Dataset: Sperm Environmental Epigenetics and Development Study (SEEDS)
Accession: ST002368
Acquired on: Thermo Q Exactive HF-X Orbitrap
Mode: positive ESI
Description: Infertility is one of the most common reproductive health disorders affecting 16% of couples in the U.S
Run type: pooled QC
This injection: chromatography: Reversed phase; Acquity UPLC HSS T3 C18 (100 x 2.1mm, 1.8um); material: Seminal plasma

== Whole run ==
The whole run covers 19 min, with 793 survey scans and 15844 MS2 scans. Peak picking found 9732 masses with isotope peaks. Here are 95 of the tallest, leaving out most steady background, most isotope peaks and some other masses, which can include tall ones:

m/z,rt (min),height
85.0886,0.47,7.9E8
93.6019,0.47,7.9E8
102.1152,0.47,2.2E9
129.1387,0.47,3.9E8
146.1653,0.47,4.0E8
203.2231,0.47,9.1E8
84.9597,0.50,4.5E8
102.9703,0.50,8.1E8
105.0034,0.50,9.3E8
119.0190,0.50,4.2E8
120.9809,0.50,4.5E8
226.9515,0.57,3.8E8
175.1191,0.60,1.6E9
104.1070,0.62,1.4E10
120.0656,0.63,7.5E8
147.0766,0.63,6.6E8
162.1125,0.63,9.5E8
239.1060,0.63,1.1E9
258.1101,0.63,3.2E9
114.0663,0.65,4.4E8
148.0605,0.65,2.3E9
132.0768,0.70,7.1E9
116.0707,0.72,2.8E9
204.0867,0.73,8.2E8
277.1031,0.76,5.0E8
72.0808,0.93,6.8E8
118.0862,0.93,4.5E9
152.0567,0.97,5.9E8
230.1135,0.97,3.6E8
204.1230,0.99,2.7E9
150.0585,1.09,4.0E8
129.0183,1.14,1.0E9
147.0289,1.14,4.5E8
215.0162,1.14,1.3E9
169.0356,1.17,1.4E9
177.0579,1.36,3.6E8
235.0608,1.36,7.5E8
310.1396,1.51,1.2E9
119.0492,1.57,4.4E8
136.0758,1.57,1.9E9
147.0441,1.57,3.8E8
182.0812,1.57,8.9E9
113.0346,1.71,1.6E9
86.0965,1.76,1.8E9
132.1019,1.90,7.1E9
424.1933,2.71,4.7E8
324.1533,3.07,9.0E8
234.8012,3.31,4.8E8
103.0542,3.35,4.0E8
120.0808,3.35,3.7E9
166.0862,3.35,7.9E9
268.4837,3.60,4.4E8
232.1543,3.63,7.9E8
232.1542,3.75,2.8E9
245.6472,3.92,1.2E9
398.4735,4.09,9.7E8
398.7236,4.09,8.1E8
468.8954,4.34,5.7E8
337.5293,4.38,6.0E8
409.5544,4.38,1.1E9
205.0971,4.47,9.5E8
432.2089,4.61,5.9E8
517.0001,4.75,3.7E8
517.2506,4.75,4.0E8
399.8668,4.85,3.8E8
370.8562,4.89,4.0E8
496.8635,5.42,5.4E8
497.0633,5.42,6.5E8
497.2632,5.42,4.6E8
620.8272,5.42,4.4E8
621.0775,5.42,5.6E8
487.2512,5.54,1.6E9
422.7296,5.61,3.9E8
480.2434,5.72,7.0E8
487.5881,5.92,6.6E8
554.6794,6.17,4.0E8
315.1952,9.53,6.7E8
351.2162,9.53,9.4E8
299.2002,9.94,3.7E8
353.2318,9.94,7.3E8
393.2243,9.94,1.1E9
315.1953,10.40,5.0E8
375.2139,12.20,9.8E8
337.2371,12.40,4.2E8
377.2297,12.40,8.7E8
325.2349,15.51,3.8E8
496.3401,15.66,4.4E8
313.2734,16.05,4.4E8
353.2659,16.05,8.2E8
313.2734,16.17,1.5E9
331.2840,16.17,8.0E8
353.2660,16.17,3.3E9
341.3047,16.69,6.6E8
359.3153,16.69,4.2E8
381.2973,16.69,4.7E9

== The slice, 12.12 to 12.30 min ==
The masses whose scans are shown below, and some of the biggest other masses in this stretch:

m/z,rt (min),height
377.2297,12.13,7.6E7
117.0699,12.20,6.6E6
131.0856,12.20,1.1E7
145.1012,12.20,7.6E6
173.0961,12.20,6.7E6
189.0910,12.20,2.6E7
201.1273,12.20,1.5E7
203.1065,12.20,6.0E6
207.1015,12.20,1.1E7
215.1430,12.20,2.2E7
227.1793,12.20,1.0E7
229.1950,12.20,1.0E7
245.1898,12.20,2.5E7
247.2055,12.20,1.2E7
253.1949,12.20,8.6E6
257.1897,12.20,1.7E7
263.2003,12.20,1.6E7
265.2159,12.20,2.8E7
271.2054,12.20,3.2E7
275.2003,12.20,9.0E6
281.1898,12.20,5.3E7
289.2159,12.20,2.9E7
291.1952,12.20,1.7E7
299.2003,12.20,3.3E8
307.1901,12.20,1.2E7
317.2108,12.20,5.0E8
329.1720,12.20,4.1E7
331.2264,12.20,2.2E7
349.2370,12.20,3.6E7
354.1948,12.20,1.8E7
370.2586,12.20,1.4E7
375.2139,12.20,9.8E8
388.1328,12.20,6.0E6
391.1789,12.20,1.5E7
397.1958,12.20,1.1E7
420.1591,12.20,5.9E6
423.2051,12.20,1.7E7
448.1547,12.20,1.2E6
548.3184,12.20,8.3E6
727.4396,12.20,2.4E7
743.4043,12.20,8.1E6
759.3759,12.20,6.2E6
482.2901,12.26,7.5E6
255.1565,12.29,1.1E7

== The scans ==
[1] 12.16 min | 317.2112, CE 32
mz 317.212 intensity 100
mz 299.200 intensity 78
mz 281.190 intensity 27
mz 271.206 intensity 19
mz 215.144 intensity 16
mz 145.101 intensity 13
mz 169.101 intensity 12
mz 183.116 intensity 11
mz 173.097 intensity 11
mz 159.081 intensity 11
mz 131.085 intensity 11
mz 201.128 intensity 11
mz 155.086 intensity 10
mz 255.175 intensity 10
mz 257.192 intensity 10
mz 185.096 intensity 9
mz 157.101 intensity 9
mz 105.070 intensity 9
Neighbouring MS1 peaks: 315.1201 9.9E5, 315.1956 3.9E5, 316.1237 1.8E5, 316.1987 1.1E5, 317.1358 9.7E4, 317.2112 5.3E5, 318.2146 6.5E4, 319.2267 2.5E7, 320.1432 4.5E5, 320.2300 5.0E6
Composition C20H29O3+; not identified further. May be an in-source fragment. (p = 1.00).
Annotated peaks:
  m/z 317.212 precursor
  m/z 299.200 C20H27O2+ (H2O lost)
  m/z 281.190 C20H25O+ (2 H2O lost)
  m/z 271.206 C19H27O+ (CH2O2 lost)
  m/z 255.175 C18H23O+ (C2H6O2 lost)
  m/z 215.144 C15H19O+
  m/z 201.128 C14H17O+
  m/z 185.096 C13H13O+
  m/z 183.116 C14H15+
  m/z 173.097 C12H13O+
  m/z 169.101 C13H13+
  m/z 159.081 C11H11O+
  m/z 157.101 C12H13+
  m/z 155.086 C12H11+
  m/z 145.101 C11H13+
  m/z 131.085 C10H11+
  m/z 105.070 C8H9+

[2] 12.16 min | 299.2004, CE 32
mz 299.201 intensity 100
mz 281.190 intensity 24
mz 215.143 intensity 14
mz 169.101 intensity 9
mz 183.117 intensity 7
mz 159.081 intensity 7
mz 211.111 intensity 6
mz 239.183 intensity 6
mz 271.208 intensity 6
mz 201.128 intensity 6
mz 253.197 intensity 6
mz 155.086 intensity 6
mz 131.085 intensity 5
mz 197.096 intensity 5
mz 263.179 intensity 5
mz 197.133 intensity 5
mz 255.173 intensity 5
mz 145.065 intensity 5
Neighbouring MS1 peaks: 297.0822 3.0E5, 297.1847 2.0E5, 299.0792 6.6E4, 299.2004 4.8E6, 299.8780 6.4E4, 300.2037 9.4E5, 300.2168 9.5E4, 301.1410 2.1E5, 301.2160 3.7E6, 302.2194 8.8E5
Comes out with scan 1, and the two masses fit one molecule, C20H28O3, as [M+H]+ there and [M+H-H2O]+ here. The ion is then C20H27O2+.
Annotated peaks:
  m/z 299.201 precursor
  m/z 281.190 C20H25O+ (H2O lost)
  m/z 263.179 C20H23+ (2 H2O lost)
  m/z 215.143 C15H19O+ (C5H8O lost)
  m/z 211.111 C15H15O+ (C5H12O lost)
  m/z 201.128 C14H17O+ (C6H10O lost)
  m/z 197.133 C15H17+
  m/z 197.096 C14H13O+
  m/z 183.117 C14H15+
  m/z 169.101 C13H13+
  m/z 159.081 C11H11O+
  m/z 155.086 C12H11+
  m/z 145.065 C10H9O+
  m/z 131.085 C10H11+

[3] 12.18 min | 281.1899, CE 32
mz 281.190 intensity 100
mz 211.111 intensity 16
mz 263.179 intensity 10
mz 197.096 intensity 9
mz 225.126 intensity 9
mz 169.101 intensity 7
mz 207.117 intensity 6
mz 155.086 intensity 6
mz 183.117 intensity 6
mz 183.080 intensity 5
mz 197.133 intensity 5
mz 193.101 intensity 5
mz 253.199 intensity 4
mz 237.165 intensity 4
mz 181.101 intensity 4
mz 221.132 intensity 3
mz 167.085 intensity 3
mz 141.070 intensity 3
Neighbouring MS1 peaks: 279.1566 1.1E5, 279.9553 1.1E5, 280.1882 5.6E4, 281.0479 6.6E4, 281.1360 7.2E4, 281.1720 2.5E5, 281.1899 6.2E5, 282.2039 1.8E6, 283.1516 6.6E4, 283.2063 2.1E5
Elutes with scan 1, and the two masses fit one molecule, C20H28O3, as [M+H]+ there and [M+H-2H2O]+ here. That would make the ion C20H25O+.
Annotated peaks:
  m/z 281.190 precursor
  m/z 263.179 C20H23+ (H2O lost)
  m/z 237.165 C18H21+ (C2H4O lost)
  m/z 221.132 C17H17+ (C3H8O lost)
  m/z 211.111 C15H15O+ (C5H10 lost)
  m/z 207.117 C16H15+ (C4H10O lost)
  m/z 197.133 C15H17+ (C5H8O lost)
  m/z 197.096 C14H13O+ (C6H12 lost)
  m/z 193.101 C15H13+ (C5H12O lost)
  m/z 183.117 C14H15+ (C6H10O lost)
  m/z 183.080 C13H11O+ (C7H14 lost)
  m/z 181.101 C14H13+
  m/z 169.101 C13H13+
  m/z 167.085 C13H11+
  m/z 155.086 C12H11+
  m/z 141.070 C11H9+

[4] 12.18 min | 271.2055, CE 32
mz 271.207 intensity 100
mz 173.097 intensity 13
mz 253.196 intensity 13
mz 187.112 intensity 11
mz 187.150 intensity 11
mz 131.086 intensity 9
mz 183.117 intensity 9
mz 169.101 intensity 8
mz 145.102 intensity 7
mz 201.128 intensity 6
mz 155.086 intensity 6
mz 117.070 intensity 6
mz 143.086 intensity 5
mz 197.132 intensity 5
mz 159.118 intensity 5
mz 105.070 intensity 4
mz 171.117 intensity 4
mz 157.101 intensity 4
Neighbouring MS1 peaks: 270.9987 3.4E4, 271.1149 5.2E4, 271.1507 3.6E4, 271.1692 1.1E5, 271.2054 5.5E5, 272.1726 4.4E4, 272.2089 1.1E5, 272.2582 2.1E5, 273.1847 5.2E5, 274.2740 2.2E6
Comes out with scan 1, whose fragments include this mass, so it may be a piece broken off in the ion source. Going by this scan only: Composition C19H27O+; not identified further. May be an in-source fragment. (p = 1.00).
Annotated peaks:
  m/z 271.207 precursor
  m/z 253.196 C19H25+ (H2O lost)
  m/z 201.128 C14H17O+ (C5H10 lost)
  m/z 197.132 C15H17+ (C4H10O lost)
  m/z 187.112 C13H15O+ (C6H12 lost)
  m/z 183.117 C14H15+ (C5H12O lost)
  m/z 173.097 C12H13O+ (C7H14 lost)
  m/z 171.117 C13H15+
  m/z 169.101 C13H13+
  m/z 159.118 C12H15+
  m/z 157.101 C12H13+
  m/z 155.086 C12H11+
  m/z 145.102 C11H13+
  m/z 143.086 C11H11+
  m/z 131.086 C10H11+
  m/z 117.070 C9H9+
  m/z 105.070 C8H9+

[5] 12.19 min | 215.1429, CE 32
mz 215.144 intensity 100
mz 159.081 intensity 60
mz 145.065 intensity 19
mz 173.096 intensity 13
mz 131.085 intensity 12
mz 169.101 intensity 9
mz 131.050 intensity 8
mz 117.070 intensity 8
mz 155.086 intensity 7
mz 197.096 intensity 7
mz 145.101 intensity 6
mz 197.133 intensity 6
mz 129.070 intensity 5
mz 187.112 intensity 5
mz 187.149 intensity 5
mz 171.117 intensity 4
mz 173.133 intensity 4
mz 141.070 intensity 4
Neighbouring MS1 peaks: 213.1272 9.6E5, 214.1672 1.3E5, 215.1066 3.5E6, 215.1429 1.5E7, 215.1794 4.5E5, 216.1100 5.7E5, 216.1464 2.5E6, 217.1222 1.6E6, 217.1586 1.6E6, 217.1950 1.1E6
Composition C15H19O+; not identified further. (p = 1.00).
Annotated peaks:
  m/z 215.144 precursor
  m/z 197.133 C15H17+ (H2O lost)
  m/z 187.149 C14H19+ (CO lost)
  m/z 187.112 C13H15O+ (C2H4 lost)
  m/z 173.133 C13H17+ (C2H2O lost)
  m/z 173.096 C12H13O+ (C3H6 lost)
  m/z 171.117 C13H15+ (C2H4O lost)
  m/z 169.101 C13H13+ (C2H6O lost)
  m/z 159.081 C11H11O+ (C4H8 lost)
  m/z 155.086 C12H11+ (C3H8O lost)
  m/z 145.101 C11H13+ (C4H6O lost)
  m/z 145.065 C10H9O+ (C5H10 lost)
  m/z 141.070 C11H9+ (C4H10O lost)
  m/z 131.085 C10H11+ (C5H8O lost)
  m/z 131.050 C9H7O+ (C6H12 lost)
  m/z 129.070 C10H9+ (C5H10O lost)
  m/z 117.070 C9H9+ (C6H10O lost)

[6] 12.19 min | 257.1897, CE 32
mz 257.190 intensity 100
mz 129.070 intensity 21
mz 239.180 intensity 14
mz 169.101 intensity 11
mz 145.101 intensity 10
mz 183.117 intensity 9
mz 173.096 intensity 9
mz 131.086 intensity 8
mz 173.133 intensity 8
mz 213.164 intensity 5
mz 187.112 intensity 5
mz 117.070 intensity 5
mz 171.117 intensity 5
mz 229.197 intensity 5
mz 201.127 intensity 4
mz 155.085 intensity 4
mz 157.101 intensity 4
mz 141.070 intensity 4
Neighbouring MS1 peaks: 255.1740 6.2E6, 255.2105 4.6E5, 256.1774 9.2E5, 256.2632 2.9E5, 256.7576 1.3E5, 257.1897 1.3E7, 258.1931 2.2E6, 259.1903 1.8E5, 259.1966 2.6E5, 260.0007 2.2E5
Composition C18H25O+; not identified further. (p = 1.00).
Annotated peaks:
  m/z 257.190 precursor
  m/z 239.180 C18H23+ (H2O lost)
  m/z 213.164 C16H21+ (C2H4O lost)
  m/z 201.127 C14H17O+ (C4H8 lost)
  m/z 187.112 C13H15O+ (C5H10 lost)
  m/z 183.117 C14H15+ (C4H10O lost)
  m/z 173.133 C13H17+ (C5H8O lost)
  m/z 173.096 C12H13O+ (C6H12 lost)
  m/z 171.117 C13H15+ (C5H10O lost)
  m/z 169.101 C13H13+ (C5H12O lost)
  m/z 157.101 C12H13+
  m/z 155.085 C12H11+
  m/z 145.101 C11H13+
  m/z 141.070 C11H9+
  m/z 131.086 C10H11+
  m/z 129.070 C10H9+
  m/z 117.070 C9H9+

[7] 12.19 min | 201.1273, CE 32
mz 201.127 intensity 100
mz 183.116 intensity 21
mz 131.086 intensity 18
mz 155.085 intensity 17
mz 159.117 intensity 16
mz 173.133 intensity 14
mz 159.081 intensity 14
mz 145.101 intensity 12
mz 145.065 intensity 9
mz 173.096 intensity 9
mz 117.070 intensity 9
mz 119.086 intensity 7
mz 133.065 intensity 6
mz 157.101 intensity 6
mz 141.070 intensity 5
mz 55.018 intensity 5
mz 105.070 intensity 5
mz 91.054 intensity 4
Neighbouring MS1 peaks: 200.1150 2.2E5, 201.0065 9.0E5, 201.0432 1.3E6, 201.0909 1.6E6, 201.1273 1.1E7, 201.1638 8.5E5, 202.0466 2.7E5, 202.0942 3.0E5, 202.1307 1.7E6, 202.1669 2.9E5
Comes out with scan 1, whose fragments include this mass, so it may be a piece broken off in the ion source. From this scan alone: Composition C14H17O+; not identified further. (p = 0.99).
Annotated peaks:
  m/z 201.127 precursor
  m/z 183.116 C14H15+ (H2O lost)
  m/z 173.133 C13H17+ (CO lost)
  m/z 173.096 C12H13O+ (C2H4 lost)
  m/z 159.117 C12H15+ (C2H2O lost)
  m/z 159.081 C11H11O+ (C3H6 lost)
  m/z 157.101 C12H13+ (C2H4O lost)
  m/z 155.085 C12H11+ (C2H6O lost)
  m/z 145.101 C11H13+ (C3H4O lost)
  m/z 145.065 C10H9O+ (C4H8 lost)
  m/z 141.070 C11H9+ (C3H8O lost)
  m/z 133.065 C9H9O+ (C5H8 lost)
  m/z 131.086 C10H11+ (C4H6O lost)
  m/z 119.086 C9H11+ (C5H6O lost)
  m/z 117.070 C9H9+ (C5H8O lost)
  m/z 105.070 C8H9+ (C6H8O lost)
  m/z 91.054 C7H7+
  m/z 55.018 C3H3O+

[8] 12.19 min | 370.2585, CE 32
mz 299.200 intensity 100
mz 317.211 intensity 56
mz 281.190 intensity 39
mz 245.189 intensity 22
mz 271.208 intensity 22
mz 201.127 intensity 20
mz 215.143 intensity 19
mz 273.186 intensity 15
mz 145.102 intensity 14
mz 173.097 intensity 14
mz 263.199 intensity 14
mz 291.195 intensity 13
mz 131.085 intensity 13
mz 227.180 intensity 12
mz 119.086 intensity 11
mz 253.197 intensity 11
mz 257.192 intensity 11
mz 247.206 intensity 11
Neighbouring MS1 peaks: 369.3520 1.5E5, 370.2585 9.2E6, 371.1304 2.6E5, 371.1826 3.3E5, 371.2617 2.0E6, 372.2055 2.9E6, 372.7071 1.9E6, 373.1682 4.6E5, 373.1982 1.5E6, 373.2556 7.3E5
[M+NH4]+ of C20H32O5; probably Prostaglandin E2, CCCCCC(O)C=CC1C(O)CC(=O)C1CC=CCCCC(=O)O or a near isomer. (p = 0.84). Class: Fatty Acyls.
Candidates for C20H32O5 [M+NH4]+, with the chance of each:
  Prostaglandin E2, CCCCCC(O)C=CC1C(O)CC(=O)C1CC=CCCCC(=O)O, p=49%
  CCCCCC=CCC1C(=O)CC(O)C1C=CC(O)CCCC(=O)O, p=9%
  not listed, p=42%
Annotated peaks:
  m/z 317.211 C20H29O3+ (2 H2O + NH3 lost)
  m/z 299.200 C20H27O2+
  m/z 291.195 C18H27O3+
  m/z 281.190 C20H25O+
  m/z 273.186 C18H25O2+
  m/z 247.206 C17H27O+
  m/z 227.180 C17H23+
  m/z 201.127 C14H17O+
  m/z 173.097 C12H13O+
  m/z 145.102 C11H13+
  m/z 131.085 C10H11+
  m/z 119.086 C9H11+

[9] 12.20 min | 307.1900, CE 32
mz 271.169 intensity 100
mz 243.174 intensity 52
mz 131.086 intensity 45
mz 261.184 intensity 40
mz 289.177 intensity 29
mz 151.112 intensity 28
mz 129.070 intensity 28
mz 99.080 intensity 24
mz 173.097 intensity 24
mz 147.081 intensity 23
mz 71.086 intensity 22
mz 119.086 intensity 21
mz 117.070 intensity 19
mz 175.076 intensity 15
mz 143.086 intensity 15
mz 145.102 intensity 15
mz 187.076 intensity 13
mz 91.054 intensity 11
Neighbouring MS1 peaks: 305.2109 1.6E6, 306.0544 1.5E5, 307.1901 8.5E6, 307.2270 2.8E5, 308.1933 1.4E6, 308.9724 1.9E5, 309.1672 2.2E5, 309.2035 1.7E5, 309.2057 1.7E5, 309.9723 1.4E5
Composition C18H27O4+; not identified further. (p = 1.00).
Candidates for C18H28O5 [M+H-H2O]+, with the chance of each:
  CCCCCC(=O)CCC1C(=O)CC(O)C1CC=CCC(=O)O, p=14%
  not listed, p=86%
Annotated peaks:
  m/z 271.169 C18H23O2+ (2 H2O lost)
  m/z 243.174 C17H23O+ (CH2O2 + H2O lost)
  m/z 175.076 C11H11O2+
  m/z 173.097 C12H13O+
  m/z 151.112 C10H15O+
  m/z 147.081 C10H11O+
  m/z 145.102 C11H13+
  m/z 143.086 C11H11+
  m/z 131.086 C10H11+
  m/z 129.070 C10H9+
  m/z 119.086 C9H11+
  m/z 117.070 C9H9+
  m/z 99.080 C6H11O+
  m/z 91.054 C7H7+
  m/z 71.086 C5H11+

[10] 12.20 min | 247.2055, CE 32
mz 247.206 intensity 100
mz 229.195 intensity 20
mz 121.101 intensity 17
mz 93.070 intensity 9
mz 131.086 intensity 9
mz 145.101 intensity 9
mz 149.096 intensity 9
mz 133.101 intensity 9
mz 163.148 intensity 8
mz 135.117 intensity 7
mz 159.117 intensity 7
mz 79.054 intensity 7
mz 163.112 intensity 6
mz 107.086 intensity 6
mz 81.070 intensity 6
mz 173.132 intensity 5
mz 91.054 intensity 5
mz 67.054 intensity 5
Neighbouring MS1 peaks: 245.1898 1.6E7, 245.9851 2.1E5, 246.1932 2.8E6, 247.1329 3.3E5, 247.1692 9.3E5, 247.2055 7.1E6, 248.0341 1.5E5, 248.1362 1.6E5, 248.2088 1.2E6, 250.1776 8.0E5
Composition C17H27O+; not identified further. (p = 1.00).
Annotated peaks:
  m/z 247.206 precursor
  m/z 229.195 C17H25+ (H2O lost)
  m/z 173.132 C13H17+ (C4H10O lost)
  m/z 163.148 C12H19+ (C5H8O lost)
  m/z 163.112 C11H15O+ (C6H12 lost)
  m/z 159.117 C12H15+ (C5H12O lost)
  m/z 149.096 C10H13O+ (C7H14 lost)
  m/z 145.101 C11H13+
  m/z 135.117 C10H15+
  m/z 133.101 C10H13+
  m/z 131.086 C10H11+
  m/z 121.101 C9H13+
  m/z 107.086 C8H11+
  m/z 93.070 C7H9+
  m/z 91.054 C7H7+
  m/z 81.070 C6H9+
  m/z 79.054 C6H7+
  m/z 67.054 C5H7+

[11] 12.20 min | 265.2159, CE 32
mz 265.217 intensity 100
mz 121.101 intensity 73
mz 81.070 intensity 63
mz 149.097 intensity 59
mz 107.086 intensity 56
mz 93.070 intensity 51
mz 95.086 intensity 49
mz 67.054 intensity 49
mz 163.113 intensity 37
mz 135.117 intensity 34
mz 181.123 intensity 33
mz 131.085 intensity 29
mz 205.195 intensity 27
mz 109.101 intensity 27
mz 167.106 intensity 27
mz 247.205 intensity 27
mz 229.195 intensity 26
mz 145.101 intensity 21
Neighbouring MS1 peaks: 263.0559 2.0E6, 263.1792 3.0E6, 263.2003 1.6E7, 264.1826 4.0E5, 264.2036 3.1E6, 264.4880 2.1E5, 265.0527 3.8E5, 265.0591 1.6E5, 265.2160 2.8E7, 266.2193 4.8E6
Composition C17H29O2+; not identified further. (p = 1.00). Class: Fatty Acyls.
Annotated peaks:
  m/z 265.217 precursor
  m/z 247.205 C17H27O+ (H2O lost)
  m/z 229.195 C17H25+ (2 H2O lost)
  m/z 205.195 C15H25+ (C2H4O2 lost)
  m/z 181.123 C11H17O2+ (C6H12 lost)
  m/z 167.106 C10H15O2+ (C7H14 lost)
  m/z 163.113 C11H15O+
  m/z 149.097 C10H13O+
  m/z 145.101 C11H13+
  m/z 135.117 C10H15+
  m/z 131.085 C10H11+
  m/z 121.101 C9H13+
  m/z 109.101 C8H13+
  m/z 107.086 C8H11+
  m/z 95.086 C7H11+
  m/z 93.070 C7H9+
  m/z 81.070 C6H9+
  m/z 67.054 C5H7+

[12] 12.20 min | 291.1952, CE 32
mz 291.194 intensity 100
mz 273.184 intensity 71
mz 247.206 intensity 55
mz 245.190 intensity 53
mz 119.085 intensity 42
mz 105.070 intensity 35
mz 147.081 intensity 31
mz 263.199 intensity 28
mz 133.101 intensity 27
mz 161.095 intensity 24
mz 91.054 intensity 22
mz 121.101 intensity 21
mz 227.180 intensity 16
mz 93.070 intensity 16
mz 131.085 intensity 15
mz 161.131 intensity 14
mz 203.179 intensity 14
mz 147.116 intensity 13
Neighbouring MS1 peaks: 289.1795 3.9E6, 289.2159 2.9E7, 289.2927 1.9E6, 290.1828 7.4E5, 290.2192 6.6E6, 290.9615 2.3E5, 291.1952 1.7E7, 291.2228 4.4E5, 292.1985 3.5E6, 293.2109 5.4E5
Elutes with scan 8, whose fragments include this mass, so it may be a piece broken off in the ion source. From this scan alone: Composition C18H27O3+; not identified further. (p = 1.00).
Annotated peaks:
  m/z 291.194 precursor
  m/z 273.184 C18H25O2+ (H2O lost)
  m/z 247.206 C17H27O+ (CO2 lost)
  m/z 245.190 C17H25O+ (CH2O2 lost)
  m/z 227.180 C17H23+ (CH2O2 + H2O lost)
  m/z 203.179 C15H23+ (C3H4O3 lost)
  m/z 161.095 C11H13O+
  m/z 147.116 C11H15+
  m/z 147.081 C10H11O+
  m/z 133.101 C10H13+
  m/z 131.085 C10H11+
  m/z 121.101 C9H13+
  m/z 119.085 C9H11+
  m/z 105.070 C8H9+
  m/z 93.070 C7H9+
  m/z 91.054 C7H7+

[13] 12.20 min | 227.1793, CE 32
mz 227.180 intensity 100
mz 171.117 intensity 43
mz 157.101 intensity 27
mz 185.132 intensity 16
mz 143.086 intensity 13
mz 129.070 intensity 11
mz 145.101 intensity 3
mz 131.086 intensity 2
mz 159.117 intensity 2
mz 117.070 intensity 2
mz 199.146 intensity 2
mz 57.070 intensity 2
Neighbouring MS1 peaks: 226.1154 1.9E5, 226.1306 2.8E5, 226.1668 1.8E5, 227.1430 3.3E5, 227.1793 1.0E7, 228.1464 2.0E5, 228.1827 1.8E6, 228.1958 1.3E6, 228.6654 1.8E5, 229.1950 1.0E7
Elutes with scan 8, whose fragments include this mass, so it may be a piece formed before the scan. Without that clue: Composition C17H23+; not identified further. (p = 0.98).
Annotated peaks:
  m/z 227.180 precursor
  m/z 185.132 C14H17+ (C3H6 lost)
  m/z 171.117 C13H15+ (C4H8 lost)
  m/z 159.117 C12H15+ (C5H8 lost)
  m/z 157.101 C12H13+ (C5H10 lost)
  m/z 145.101 C11H13+ (C6H10 lost)
  m/z 143.086 C11H11+ (C6H12 lost)
  m/z 131.086 C10H11+ (C7H12 lost)
  m/z 129.070 C10H9+ (C7H14 lost)
  m/z 117.070 C9H9+
  m/z 57.070 C4H9+

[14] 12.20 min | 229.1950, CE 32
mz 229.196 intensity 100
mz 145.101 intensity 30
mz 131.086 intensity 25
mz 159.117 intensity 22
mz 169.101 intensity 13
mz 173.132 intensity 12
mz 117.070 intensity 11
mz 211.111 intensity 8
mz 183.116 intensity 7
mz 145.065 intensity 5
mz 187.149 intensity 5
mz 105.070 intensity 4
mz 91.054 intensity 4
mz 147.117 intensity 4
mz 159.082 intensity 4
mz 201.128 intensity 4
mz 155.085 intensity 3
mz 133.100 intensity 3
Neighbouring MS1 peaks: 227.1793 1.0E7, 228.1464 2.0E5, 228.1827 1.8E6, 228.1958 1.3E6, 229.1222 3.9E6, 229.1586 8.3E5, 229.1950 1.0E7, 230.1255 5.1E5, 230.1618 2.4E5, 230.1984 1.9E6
Comes out with scan 10, whose fragments include this mass, so it may be a piece broken off in the ion source. Going by this scan only: Composition C17H25+; not identified further. (p = 1.00).
Annotated peaks:
  m/z 229.196 precursor
  m/z 187.149 C14H19+ (C3H6 lost)
  m/z 173.132 C13H17+ (C4H8 lost)
  m/z 159.117 C12H15+ (C5H10 lost)
  m/z 147.117 C11H15+ (C6H10 lost)
  m/z 145.101 C11H13+ (C6H12 lost)
  m/z 133.100 C10H13+ (C7H12 lost)
  m/z 131.086 C10H11+ (C7H14 lost)
  m/z 117.070 C9H9+
  m/z 105.070 C8H9+
  m/z 91.054 C7H7+

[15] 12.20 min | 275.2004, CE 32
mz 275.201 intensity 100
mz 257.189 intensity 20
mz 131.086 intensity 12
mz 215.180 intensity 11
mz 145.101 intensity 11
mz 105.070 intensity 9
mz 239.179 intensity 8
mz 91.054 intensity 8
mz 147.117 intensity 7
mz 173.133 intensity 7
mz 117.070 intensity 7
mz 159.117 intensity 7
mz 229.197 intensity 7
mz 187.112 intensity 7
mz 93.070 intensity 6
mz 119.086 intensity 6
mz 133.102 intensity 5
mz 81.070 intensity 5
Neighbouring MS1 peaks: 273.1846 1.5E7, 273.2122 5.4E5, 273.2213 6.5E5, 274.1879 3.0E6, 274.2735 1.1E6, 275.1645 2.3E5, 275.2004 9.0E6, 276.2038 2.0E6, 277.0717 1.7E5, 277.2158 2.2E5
Composition C18H27O2+; not identified further. (p = 1.00).
Annotated peaks:
  m/z 275.201 precursor
  m/z 257.189 C18H25O+ (H2O lost)
  m/z 239.179 C18H23+ (2 H2O lost)
  m/z 215.180 C16H23+ (C2H4O2 lost)
  m/z 187.112 C13H15O+ (C5H12O lost)
  m/z 173.133 C13H17+
  m/z 159.117 C12H15+
  m/z 147.117 C11H15+
  m/z 145.101 C11H13+
  m/z 133.102 C10H13+
  m/z 131.086 C10H11+
  m/z 119.086 C9H11+
  m/z 117.070 C9H9+
  m/z 105.070 C8H9+
  m/z 93.070 C7H9+
  m/z 91.054 C7H7+
  m/z 81.070 C6H9+

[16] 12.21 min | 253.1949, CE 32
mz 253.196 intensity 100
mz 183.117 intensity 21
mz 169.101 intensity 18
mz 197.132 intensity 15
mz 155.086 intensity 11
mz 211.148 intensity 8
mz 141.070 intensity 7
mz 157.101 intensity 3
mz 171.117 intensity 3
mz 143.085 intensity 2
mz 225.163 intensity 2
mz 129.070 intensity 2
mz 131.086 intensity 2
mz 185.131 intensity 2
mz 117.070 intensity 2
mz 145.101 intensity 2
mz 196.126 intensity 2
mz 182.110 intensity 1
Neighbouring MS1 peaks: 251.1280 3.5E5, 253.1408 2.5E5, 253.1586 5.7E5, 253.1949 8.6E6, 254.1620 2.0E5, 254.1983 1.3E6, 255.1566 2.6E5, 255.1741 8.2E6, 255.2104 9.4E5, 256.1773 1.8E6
Composition C19H25+; not identified further. (p = 1.00).
Annotated peaks:
  m/z 253.196 precursor
  m/z 225.163 C17H21+ (C2H4 lost)
  m/z 211.148 C16H19+ (C3H6 lost)
  m/z 197.132 C15H17+ (C4H8 lost)
  m/z 183.117 C14H15+ (C5H10 lost)
  m/z 171.117 C13H15+ (C6H10 lost)
  m/z 169.101 C13H13+ (C6H12 lost)
  m/z 157.101 C12H13+ (C7H12 lost)
  m/z 155.086 C12H11+ (C7H14 lost)
  m/z 145.101 C11H13+
  m/z 143.085 C11H11+
  m/z 141.070 C11H9+
  m/z 131.086 C10H11+
  m/z 129.070 C10H9+
  m/z 117.070 C9H9+

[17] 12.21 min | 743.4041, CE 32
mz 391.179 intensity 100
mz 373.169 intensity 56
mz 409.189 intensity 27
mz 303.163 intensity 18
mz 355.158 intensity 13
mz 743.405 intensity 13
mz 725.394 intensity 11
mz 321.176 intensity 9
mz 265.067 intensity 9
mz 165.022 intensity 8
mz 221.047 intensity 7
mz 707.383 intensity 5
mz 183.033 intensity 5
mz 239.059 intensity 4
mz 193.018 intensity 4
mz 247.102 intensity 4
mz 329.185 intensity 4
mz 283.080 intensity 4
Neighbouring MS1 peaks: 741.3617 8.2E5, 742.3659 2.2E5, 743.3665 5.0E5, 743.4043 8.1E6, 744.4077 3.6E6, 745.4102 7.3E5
Ion C45H54F3N2O4+; neutral C45H53F3N2O4, RDBE 19; structure open.
Annotated peaks:
  m/z 743.405 precursor
  m/z 725.394 C45H52F3N2O3+ (H2O lost)
  m/z 707.383 C45H50F3N2O2+ (2 H2O lost)
  m/z 409.189 C25H24F3N2+
  m/z 391.179 C24H25NO4+•
  m/z 321.176 C21H22FN2+

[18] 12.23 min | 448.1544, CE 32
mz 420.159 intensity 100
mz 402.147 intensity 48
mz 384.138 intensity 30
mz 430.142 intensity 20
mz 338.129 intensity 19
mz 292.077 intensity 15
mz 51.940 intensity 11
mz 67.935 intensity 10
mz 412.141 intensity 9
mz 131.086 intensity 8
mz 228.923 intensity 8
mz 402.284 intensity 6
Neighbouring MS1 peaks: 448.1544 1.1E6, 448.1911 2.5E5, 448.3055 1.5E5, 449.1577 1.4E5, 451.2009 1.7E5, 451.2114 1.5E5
Losses from the precursor: CO to 420.159, CH2O2 + H2O to 384.138. By mass alone: 131.086 C10H11+. No confident formula. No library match.

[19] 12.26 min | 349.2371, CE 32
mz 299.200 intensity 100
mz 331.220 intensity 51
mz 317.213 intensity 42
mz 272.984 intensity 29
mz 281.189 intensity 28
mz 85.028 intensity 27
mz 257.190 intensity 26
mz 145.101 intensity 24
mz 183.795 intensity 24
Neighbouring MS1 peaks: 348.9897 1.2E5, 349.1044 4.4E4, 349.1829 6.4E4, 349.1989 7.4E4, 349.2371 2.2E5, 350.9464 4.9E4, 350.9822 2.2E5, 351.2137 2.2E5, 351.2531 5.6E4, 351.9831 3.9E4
Composition C21H33O4+; not identified further. (p = 0.95).
Candidates for C21H32O4 [M+H]+, with the chance of each:
  COC12CC3C(CC(O)C4C(C)(C)CCCC34C)C(C)C1=CC(=O)O2, p=20%
  Neocaesalpin E, COC12CC3C(CCC4(O)C(C)(C)CCCC34C)C(C)C1=CC(=O)O2, p=9%
  not listed, p=71%
Annotated peaks:
  m/z 299.200 C20H27O2+
  m/z 281.189 C20H25O+
  m/z 257.190 C18H25O+ (C3H8O3 lost)
  m/z 145.101 C11H13+
  m/z 85.028 C4H5O2+

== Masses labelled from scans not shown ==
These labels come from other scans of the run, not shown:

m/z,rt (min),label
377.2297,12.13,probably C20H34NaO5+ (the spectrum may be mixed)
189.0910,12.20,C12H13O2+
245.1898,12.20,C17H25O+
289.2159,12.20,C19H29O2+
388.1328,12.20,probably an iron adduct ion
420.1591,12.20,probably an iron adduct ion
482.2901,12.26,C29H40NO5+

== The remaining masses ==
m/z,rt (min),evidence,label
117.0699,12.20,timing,probably an in-source fragment of the molecule that gives 257.1897 (C18H25O+)
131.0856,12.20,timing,probably an in-source fragment of the molecule that gives 370.2586 (likely Prostaglandin E2 or an isomer)
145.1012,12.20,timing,probably an in-source fragment of the molecule that gives 370.2586 (likely Prostaglandin E2 or an isomer)
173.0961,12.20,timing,probably an in-source fragment of the molecule that gives 370.2586 (likely Prostaglandin E2 or an isomer)
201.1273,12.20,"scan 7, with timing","C14H17O+, probably an in-source fragment of the molecule that gives 370.2586 (likely Prostaglandin E2 or an isomer)"
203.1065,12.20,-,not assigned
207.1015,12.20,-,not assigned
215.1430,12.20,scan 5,C15H19O+
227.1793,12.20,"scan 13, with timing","C17H23+, probably an in-source fragment of the molecule that gives 370.2586 (likely Prostaglandin E2 or an isomer)"
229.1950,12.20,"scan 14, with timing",probably [M+H-2H2O]+ of the molecule that gives 265.2159 (C17H28O2)
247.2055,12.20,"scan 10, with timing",probably [M+H-H2O]+ of the molecule that gives 265.2159 (C17H28O2)
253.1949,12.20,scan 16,C19H25+
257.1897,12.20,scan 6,C18H25O+
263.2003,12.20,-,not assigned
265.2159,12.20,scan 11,"C17H29O2+, which with 247.2055 and 229.1950 fits [M+H]+ of C17H28O2"
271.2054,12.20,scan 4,C19H27O+
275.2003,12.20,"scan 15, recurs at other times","C18H27O2+ (perhaps background, or a peak's tail)"
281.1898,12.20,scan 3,C20H25O+
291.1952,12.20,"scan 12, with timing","C18H27O3+, probably an in-source fragment of the molecule that gives 370.2586 (likely Prostaglandin E2 or an isomer)"
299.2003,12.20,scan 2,C20H27O2+
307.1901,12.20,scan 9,C18H27O4+
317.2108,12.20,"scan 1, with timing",probably [M+H-2H2O]+ of the molecule that gives 370.2586 (likely Prostaglandin E2 or an isomer)
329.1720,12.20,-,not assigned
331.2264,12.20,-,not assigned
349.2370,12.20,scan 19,C21H33O4+
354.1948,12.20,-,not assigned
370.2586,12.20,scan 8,"likely Prostaglandin E2 or an isomer, C20H32O5 [M+NH4]+"
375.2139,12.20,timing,probably [M+Na]+ of the molecule that gives 370.2586 (likely Prostaglandin E2 or an isomer)
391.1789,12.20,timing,probably an in-source fragment of the molecule that gives 743.4043 (C45H54F3N2O4+)
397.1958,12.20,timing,probably [M+2Na-H]+ of the molecule that gives 370.2586 (likely Prostaglandin E2 or an isomer)
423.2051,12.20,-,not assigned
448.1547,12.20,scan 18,not assigned
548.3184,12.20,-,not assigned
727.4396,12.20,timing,probably [2M+Na]+ of the molecule that gives 370.2586 (likely Prostaglandin E2 or an isomer)
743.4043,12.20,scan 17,C45H54F3N2O4+
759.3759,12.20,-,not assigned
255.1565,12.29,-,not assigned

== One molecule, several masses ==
- At 12.20 min, 11 masses probably come from one molecule, likely Prostaglandin E2 or an isomer (C20H32O5): 370.2586 [M+NH4]+, 375.2139 [M+Na]+, 317.2108 [M+H-2H2O]+, 397.1958 [M+2Na-H]+, 727.4396 [2M+Na]+, 131.0856 fragment, 145.1012 fragment, 173.0961 fragment, 201.1273 fragment, 227.1793 fragment and 291.1952 fragment.
- At 12.20 min, 3 masses probably come from one molecule, C17H28O2: 265.2159 [M+H]+, 247.2055 [M+H-H2O]+ and 229.1950 [M+H-2H2O]+.